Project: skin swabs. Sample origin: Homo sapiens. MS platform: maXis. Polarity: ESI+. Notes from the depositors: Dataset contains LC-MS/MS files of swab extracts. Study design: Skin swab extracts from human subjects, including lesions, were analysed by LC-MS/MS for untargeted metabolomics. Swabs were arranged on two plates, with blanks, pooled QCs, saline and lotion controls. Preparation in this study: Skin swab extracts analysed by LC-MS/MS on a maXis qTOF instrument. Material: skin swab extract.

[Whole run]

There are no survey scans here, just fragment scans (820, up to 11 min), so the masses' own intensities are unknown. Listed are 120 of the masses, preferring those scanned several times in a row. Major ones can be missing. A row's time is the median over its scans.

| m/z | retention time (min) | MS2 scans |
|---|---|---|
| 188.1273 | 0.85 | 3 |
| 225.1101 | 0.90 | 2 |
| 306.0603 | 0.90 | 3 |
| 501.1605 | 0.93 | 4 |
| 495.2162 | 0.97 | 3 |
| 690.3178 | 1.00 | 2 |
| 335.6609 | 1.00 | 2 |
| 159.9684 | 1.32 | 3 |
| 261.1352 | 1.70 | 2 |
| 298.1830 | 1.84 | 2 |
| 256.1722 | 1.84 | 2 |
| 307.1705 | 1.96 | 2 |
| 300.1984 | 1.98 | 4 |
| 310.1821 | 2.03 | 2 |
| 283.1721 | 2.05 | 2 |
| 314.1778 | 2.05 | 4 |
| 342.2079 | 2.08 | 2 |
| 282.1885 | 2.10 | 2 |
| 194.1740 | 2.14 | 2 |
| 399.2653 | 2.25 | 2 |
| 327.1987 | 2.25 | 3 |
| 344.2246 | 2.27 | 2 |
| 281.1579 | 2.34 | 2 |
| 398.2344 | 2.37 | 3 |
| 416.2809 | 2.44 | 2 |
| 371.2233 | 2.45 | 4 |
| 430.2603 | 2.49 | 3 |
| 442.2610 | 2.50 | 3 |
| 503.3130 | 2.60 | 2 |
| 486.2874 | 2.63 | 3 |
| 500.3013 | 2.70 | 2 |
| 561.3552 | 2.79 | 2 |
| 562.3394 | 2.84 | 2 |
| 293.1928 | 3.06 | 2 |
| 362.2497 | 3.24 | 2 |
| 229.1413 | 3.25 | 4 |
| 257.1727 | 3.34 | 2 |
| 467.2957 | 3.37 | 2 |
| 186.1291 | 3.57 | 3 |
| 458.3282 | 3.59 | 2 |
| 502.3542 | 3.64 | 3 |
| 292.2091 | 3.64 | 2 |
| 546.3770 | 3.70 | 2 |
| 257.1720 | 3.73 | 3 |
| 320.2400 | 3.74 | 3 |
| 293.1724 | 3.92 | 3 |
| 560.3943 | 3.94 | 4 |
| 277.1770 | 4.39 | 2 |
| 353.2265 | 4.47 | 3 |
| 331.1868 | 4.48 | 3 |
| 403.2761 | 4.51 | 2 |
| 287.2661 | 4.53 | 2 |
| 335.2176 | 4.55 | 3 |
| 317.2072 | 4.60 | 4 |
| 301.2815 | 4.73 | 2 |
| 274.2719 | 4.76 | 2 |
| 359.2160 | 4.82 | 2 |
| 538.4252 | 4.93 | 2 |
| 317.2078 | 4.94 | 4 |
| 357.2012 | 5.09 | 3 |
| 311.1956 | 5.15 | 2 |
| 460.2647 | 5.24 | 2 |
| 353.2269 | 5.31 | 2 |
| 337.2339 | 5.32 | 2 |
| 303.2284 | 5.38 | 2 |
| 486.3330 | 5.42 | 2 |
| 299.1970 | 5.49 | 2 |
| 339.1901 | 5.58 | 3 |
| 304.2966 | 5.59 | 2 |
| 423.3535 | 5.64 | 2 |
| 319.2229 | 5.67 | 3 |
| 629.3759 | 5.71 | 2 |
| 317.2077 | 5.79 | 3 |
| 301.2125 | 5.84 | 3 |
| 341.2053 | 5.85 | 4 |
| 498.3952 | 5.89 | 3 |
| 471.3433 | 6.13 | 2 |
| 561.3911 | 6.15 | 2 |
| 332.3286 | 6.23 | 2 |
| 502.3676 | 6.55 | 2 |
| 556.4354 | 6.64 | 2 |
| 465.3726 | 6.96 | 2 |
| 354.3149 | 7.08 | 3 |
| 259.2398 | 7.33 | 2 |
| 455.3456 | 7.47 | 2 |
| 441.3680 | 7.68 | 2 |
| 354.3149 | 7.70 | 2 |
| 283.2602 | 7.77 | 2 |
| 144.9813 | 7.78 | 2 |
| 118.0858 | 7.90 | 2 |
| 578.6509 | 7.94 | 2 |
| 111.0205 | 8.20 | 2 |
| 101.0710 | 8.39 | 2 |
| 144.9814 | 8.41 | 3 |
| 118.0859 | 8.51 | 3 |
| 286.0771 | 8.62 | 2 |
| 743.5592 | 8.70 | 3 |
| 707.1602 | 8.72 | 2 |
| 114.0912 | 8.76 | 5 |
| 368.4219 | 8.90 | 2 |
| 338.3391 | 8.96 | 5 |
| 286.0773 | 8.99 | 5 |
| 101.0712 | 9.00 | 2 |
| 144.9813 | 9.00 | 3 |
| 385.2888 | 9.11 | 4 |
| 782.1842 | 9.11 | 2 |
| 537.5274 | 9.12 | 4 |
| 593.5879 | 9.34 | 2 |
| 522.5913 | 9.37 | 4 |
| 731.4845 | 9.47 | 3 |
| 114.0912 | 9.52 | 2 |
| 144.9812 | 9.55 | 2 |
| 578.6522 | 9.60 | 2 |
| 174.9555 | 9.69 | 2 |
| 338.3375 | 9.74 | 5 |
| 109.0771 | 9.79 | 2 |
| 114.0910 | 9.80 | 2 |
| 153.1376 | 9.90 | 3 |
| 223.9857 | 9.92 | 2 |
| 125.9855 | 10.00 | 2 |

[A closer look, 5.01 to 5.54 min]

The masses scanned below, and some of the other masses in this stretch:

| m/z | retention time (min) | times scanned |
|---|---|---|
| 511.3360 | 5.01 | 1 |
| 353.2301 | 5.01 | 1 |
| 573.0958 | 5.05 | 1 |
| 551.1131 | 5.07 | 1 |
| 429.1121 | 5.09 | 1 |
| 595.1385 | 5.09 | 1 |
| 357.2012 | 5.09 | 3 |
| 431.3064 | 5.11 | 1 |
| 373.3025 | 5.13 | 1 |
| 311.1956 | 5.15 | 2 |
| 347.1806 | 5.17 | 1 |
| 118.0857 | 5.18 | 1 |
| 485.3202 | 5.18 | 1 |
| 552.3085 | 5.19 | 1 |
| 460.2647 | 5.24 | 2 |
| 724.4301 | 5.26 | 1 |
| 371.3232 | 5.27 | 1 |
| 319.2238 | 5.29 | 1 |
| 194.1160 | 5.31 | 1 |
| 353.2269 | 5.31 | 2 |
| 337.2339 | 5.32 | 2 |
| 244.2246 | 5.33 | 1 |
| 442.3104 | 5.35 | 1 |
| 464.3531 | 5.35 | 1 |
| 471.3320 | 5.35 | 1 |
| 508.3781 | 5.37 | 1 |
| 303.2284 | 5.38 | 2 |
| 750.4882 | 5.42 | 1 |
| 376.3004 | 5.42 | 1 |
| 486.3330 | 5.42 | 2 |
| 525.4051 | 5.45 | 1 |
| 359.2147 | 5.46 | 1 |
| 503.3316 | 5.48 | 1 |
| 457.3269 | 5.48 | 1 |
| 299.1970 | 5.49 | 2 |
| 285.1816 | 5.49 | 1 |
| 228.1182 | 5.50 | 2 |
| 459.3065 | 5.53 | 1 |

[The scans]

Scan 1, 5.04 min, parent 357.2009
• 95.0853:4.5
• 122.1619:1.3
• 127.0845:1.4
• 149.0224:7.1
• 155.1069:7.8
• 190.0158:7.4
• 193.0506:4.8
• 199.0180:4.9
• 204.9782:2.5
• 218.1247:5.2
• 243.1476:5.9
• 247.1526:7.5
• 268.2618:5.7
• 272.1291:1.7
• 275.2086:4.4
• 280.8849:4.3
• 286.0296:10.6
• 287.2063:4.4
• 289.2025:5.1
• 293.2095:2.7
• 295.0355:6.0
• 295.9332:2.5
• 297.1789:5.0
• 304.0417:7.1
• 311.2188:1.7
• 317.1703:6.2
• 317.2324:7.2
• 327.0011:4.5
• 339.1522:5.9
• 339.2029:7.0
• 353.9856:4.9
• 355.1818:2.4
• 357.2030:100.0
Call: Best ion formula, uncertain: C20H30NaO4+. A better scan would help confirm this.

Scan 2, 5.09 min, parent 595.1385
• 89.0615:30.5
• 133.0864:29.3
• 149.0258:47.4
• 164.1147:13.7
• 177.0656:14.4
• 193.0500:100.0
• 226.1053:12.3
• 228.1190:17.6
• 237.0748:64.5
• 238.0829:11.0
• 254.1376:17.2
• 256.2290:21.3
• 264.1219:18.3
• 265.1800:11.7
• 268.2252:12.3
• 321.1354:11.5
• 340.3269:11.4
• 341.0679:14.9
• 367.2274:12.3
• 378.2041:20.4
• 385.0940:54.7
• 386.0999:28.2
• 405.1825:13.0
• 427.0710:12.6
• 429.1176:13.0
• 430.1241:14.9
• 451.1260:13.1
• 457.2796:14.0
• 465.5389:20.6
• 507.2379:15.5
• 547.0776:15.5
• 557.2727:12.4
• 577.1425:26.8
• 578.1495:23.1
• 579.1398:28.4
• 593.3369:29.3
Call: Best ion formula, uncertain: C30H27O13+.

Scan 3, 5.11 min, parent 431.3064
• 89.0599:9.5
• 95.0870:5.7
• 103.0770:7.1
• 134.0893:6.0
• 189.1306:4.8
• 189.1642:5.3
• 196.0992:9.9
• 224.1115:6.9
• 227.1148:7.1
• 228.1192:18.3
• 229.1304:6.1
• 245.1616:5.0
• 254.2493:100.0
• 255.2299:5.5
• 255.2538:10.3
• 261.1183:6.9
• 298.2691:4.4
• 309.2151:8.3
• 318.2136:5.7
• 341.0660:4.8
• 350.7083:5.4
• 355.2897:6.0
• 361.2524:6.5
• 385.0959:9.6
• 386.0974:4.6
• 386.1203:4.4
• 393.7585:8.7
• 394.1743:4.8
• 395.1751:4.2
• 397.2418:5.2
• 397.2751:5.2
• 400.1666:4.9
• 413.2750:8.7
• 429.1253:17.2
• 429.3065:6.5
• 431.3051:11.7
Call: [M+H]+ of C22H42N2O6; a weak lead is CCCCCCCCCCCCCC(=O)N(CCO)CCN(CC(=O)O)CC(=O)O or something close to it. A better scan would help confirm this. Estimated probability 0.52.
Fragment ions: 95.0870 C7H11+ | 103.0770 C5H11O2+ | 189.1642 C14H21+ | 224.1115 C8H18NO6+ | 254.2493 C16H32NO+ | 255.2299 C16H31O2+ | 361.2524 C21H33N2O3+

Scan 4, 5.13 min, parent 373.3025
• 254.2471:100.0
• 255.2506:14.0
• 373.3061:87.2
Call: [M+H]+ of C20H40N2O4; a weak lead is CCCCCCCCCCCCCC(=O)NCCN(CCO)CC(=O)O or something close to it. Estimated probability 0.60. Class: Carboxylic acids and derivatives.
Fragment ions: 254.2471 C16H32NO+ | 373.3061 C20H41N2O4+ precursor

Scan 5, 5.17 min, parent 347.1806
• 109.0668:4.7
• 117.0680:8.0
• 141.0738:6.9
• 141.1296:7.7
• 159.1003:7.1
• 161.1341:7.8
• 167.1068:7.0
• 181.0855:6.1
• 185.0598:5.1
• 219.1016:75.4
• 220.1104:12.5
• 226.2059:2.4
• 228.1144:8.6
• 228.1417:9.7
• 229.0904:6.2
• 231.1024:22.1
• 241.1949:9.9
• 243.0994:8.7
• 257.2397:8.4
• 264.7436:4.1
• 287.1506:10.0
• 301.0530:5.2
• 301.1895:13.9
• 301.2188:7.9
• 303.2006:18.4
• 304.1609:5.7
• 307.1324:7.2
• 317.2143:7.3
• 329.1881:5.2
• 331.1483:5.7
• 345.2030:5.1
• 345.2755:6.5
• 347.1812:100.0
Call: Composition C20H27O5+; not identified further. A better scan would help confirm this. Estimated probability 0.91.
Fragment ions: 117.0680 C9H9+ | 159.1003 C8H15O3+ | 161.1341 C12H17+ | 167.1068 C10H15O2+ | 181.0855 C10H13O3+ | 185.0598 C12H9O2+ | 219.1016 C13H15O3+ | 231.1024 C14H15O3+ | 241.1949 C18H25+ | 243.0994 C15H15O3+ | 347.1812 C20H27O5+ precursor

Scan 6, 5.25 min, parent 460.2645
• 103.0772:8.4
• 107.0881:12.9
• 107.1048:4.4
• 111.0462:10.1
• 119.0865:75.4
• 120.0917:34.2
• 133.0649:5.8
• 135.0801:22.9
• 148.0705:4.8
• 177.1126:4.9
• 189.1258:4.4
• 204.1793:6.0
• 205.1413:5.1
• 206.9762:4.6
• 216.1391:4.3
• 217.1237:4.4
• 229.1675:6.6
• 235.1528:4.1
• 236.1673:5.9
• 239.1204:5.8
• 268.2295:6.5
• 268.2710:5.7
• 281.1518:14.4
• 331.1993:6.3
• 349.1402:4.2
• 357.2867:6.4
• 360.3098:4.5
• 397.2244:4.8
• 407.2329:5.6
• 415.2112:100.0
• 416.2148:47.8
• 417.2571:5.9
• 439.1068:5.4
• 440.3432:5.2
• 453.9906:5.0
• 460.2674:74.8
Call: Formula: undetermined. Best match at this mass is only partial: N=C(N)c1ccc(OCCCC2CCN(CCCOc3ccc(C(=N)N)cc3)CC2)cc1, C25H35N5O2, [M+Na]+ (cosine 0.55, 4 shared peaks).

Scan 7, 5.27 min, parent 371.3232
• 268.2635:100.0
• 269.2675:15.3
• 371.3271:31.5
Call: Best ion formula, uncertain: C21H43N2O3+. Estimated probability 0.66.
Fragment ions: 268.2635 C17H34NO+ | 371.3271 C21H43N2O3+ precursor

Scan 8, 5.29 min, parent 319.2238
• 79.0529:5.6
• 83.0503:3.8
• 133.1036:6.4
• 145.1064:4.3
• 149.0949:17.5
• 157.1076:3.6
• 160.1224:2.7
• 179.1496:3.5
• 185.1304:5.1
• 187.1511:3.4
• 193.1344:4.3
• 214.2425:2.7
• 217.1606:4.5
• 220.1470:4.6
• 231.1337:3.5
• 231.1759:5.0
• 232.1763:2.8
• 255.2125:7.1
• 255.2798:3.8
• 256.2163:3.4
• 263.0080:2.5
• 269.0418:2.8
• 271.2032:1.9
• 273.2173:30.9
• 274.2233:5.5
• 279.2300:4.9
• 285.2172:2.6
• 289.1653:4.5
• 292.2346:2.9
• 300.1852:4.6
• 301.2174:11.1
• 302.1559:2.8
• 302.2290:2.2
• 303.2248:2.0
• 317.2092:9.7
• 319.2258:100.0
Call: Best ion formula, uncertain: C20H31O3+.

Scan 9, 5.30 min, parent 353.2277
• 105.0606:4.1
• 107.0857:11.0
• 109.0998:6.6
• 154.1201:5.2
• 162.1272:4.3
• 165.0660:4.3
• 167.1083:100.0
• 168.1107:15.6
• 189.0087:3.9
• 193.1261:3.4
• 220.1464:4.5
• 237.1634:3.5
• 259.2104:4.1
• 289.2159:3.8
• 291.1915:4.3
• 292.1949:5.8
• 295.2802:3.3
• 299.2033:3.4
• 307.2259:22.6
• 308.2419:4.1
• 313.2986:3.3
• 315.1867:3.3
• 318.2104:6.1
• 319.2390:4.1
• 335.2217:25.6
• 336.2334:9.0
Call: Best ion formula, uncertain: C20H33O5+. A better scan would help confirm this. Estimated probability 0.81.
Fragment ions: 107.0857 C8H11+ | 109.0998 C8H13+ | 167.1083 C10H15O2+ | 307.2259 C19H31O3+ loss of CH2O2 | 335.2217 C20H31O4+ loss of H2O

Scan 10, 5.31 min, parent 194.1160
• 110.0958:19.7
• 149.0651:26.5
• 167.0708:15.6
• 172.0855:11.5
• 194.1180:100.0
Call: Best ion formula, uncertain: C11H16NO2+. A better scan would help confirm this.

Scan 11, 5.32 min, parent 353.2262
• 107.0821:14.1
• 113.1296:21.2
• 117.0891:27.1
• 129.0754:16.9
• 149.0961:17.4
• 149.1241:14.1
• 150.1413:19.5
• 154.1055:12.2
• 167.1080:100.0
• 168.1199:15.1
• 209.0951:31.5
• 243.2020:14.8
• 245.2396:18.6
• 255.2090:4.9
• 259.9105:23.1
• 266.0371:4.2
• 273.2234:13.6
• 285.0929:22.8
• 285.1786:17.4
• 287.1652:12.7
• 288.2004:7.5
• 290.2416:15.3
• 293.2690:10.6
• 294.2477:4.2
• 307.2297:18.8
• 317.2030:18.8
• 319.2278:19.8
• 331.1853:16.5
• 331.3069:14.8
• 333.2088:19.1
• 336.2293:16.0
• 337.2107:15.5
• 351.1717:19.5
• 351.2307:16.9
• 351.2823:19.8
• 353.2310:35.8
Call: Best ion formula, uncertain: C22H29N2O2+. A better scan would help confirm this. Some main peaks are unassigned, so the spectrum may be mixed.

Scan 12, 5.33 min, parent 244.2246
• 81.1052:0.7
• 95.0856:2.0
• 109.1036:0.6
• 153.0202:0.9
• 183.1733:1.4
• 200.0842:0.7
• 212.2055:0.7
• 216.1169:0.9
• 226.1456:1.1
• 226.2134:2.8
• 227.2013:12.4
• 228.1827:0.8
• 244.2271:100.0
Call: Composition C14H30NO2+; not identified further. A better scan would help confirm this. Estimated probability 0.97.
Fragment ions: 95.0856 C7H11+ | 183.1733 C12H23O+ loss of C2H7NO | 227.2013 C14H27O2+ loss of NH3 | 244.2271 C14H30NO2+ precursor

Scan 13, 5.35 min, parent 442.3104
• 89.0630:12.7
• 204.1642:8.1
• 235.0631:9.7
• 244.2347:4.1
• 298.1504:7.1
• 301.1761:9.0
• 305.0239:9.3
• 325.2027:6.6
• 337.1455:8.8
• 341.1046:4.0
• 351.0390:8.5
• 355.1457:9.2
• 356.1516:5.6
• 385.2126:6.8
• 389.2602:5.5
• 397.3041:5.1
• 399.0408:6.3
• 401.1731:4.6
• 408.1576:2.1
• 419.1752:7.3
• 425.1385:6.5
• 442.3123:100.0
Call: Best ion formula, uncertain: C22H45NNaO6+. This ion alone may not settle the call.

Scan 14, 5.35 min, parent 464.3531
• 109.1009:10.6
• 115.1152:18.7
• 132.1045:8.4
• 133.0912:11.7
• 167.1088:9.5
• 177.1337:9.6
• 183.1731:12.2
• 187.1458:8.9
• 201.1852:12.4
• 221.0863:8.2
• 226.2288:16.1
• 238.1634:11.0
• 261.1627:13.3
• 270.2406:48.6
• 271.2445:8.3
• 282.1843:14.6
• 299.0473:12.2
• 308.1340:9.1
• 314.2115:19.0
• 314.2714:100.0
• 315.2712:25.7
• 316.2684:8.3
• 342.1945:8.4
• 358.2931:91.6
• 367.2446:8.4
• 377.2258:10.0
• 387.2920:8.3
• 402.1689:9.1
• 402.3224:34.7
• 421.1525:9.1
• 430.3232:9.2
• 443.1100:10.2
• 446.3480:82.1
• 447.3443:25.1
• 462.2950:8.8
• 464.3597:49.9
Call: C24H50NO7+; most likely C24H49NO7 as [M+H]+. No structure assigned. A better scan would help confirm this. Estimated probability 0.79.
Structure candidates for C24H49NO7 [M+H]+, most likely first: CCCCCCCCCCCC(=O)N(CCOCCOCCO)CCOCCOCCO (in silico), p=18% | not listed, p=82%
Fragment ions: 109.1009 C8H13+ | 183.1731 C12H23O+ | 187.1458 C14H19+ | 201.1852 C12H25O2+ | 238.1634 C10H24NO5+ | 270.2406 C16H32NO2+ | 314.2714 C18H36NO3+ | 315.2712 C22H35O+ | 358.2931 C20H40NO4+ | 402.3224 C22H44NO5+ loss of C2H6O2 | 446.3480 C24H48NO6+ loss of H2O | 464.3597 C24H50NO7+ precursor

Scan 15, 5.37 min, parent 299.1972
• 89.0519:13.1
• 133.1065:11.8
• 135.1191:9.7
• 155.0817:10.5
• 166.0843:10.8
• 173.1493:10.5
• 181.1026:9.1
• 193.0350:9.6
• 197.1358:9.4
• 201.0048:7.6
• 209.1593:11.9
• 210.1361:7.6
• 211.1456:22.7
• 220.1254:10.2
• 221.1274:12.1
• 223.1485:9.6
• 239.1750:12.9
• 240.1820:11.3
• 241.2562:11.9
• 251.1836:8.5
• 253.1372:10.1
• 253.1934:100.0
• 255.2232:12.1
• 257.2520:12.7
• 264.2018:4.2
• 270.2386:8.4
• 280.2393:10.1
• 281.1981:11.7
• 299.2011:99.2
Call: Composition C20H27O2+; not identified further. A better scan would help confirm this.

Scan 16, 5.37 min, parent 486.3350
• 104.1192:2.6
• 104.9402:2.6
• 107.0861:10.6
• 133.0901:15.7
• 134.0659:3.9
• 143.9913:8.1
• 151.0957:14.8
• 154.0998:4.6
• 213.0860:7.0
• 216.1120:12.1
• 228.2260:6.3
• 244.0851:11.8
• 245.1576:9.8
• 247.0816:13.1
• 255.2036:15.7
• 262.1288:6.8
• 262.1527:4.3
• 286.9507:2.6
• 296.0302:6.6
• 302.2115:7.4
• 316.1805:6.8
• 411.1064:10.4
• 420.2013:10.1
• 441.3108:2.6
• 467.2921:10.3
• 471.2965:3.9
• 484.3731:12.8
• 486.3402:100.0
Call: Elutes with scan 14, and together they fit one molecule, C24H49NO7, as [M+H]+ there and [M+Na]+ here. The ion is then C24H49NNaO7+.

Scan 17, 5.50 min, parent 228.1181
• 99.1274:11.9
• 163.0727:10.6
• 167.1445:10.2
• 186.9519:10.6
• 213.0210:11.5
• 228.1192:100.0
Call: Composition C9H19NNaO4+; not identified further. This ion alone may not settle the call.

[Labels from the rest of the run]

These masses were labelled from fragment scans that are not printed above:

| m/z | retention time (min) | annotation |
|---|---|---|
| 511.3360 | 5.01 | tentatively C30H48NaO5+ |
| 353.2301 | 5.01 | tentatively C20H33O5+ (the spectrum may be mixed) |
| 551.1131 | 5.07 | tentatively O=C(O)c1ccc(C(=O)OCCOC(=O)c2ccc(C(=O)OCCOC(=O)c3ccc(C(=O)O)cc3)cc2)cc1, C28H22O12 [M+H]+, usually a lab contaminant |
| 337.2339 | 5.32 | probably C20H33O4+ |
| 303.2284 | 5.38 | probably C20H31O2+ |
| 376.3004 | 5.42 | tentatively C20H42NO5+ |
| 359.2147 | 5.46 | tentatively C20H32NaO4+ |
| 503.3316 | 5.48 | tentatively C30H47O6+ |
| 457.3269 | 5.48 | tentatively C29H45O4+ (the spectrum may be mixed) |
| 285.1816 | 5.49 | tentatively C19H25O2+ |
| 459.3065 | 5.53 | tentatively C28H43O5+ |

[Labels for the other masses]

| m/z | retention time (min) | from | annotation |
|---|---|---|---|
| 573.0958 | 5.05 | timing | probably [M+Na]+ of the molecule that gives 551.1131 (C28H22O12), usually a lab contaminant |
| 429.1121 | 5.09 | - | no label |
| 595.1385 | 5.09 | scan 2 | tentatively C30H27O13+ |
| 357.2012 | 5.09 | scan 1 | tentatively C20H30NaO4+ |
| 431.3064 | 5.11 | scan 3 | tentatively CCCCCCCCCCCCCC(=O)N(CCO)CCN(CC(=O)O)CC(=O)O or an isomer, C22H42N2O6 [M+H]+, usually a lab contaminant |
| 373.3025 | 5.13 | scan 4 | tentatively CCCCCCCCCCCCCC(=O)NCCN(CCO)CC(=O)O or an isomer, C20H40N2O4 [M+H]+, usually a lab contaminant |
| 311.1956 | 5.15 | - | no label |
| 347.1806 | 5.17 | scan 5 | probably C20H27O5+ |
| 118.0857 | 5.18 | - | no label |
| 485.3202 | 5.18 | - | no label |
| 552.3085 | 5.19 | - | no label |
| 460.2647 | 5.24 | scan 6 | no label |
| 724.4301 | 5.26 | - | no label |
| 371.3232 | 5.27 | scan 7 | tentatively C21H43N2O3+ |
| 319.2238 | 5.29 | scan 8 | tentatively C20H31O3+ |
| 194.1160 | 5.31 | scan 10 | tentatively C11H16NO2+ |
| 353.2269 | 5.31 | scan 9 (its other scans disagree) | tentatively C20H33O5+ |
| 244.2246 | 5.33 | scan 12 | probably C14H30NO2+ |
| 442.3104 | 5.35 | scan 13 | tentatively C22H45NNaO6+ |
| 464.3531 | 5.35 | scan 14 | probably C24H49NO7 [M+H]+ |
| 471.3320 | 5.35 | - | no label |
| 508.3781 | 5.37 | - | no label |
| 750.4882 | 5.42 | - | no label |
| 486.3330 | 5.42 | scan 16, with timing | probably [M+Na]+ of the molecule that gives 464.3531 (C24H49NO7) |
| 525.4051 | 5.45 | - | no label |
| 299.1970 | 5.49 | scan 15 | probably C20H27O2+ |
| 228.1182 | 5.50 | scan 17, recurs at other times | probably C9H19NNaO4+ (perhaps background, or a peak's tail) |

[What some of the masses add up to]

- At 5.07 min, 2 masses probably come from one molecule, tentatively O=C(O)c1ccc(C(=O)OCCOC(=O)c2ccc(C(=O)OCCOC(=O)c3ccc(C(=O)O)cc3)cc2)cc1 (C28H22O12), usually a lab contaminant: 551.1131 [M+H]+ and 573.0958 [M+Na]+.
- At 5.35 min, 2 masses probably come from one molecule, C24H49NO7: 464.3531 [M+H]+ and 486.3330 [M+Na]+.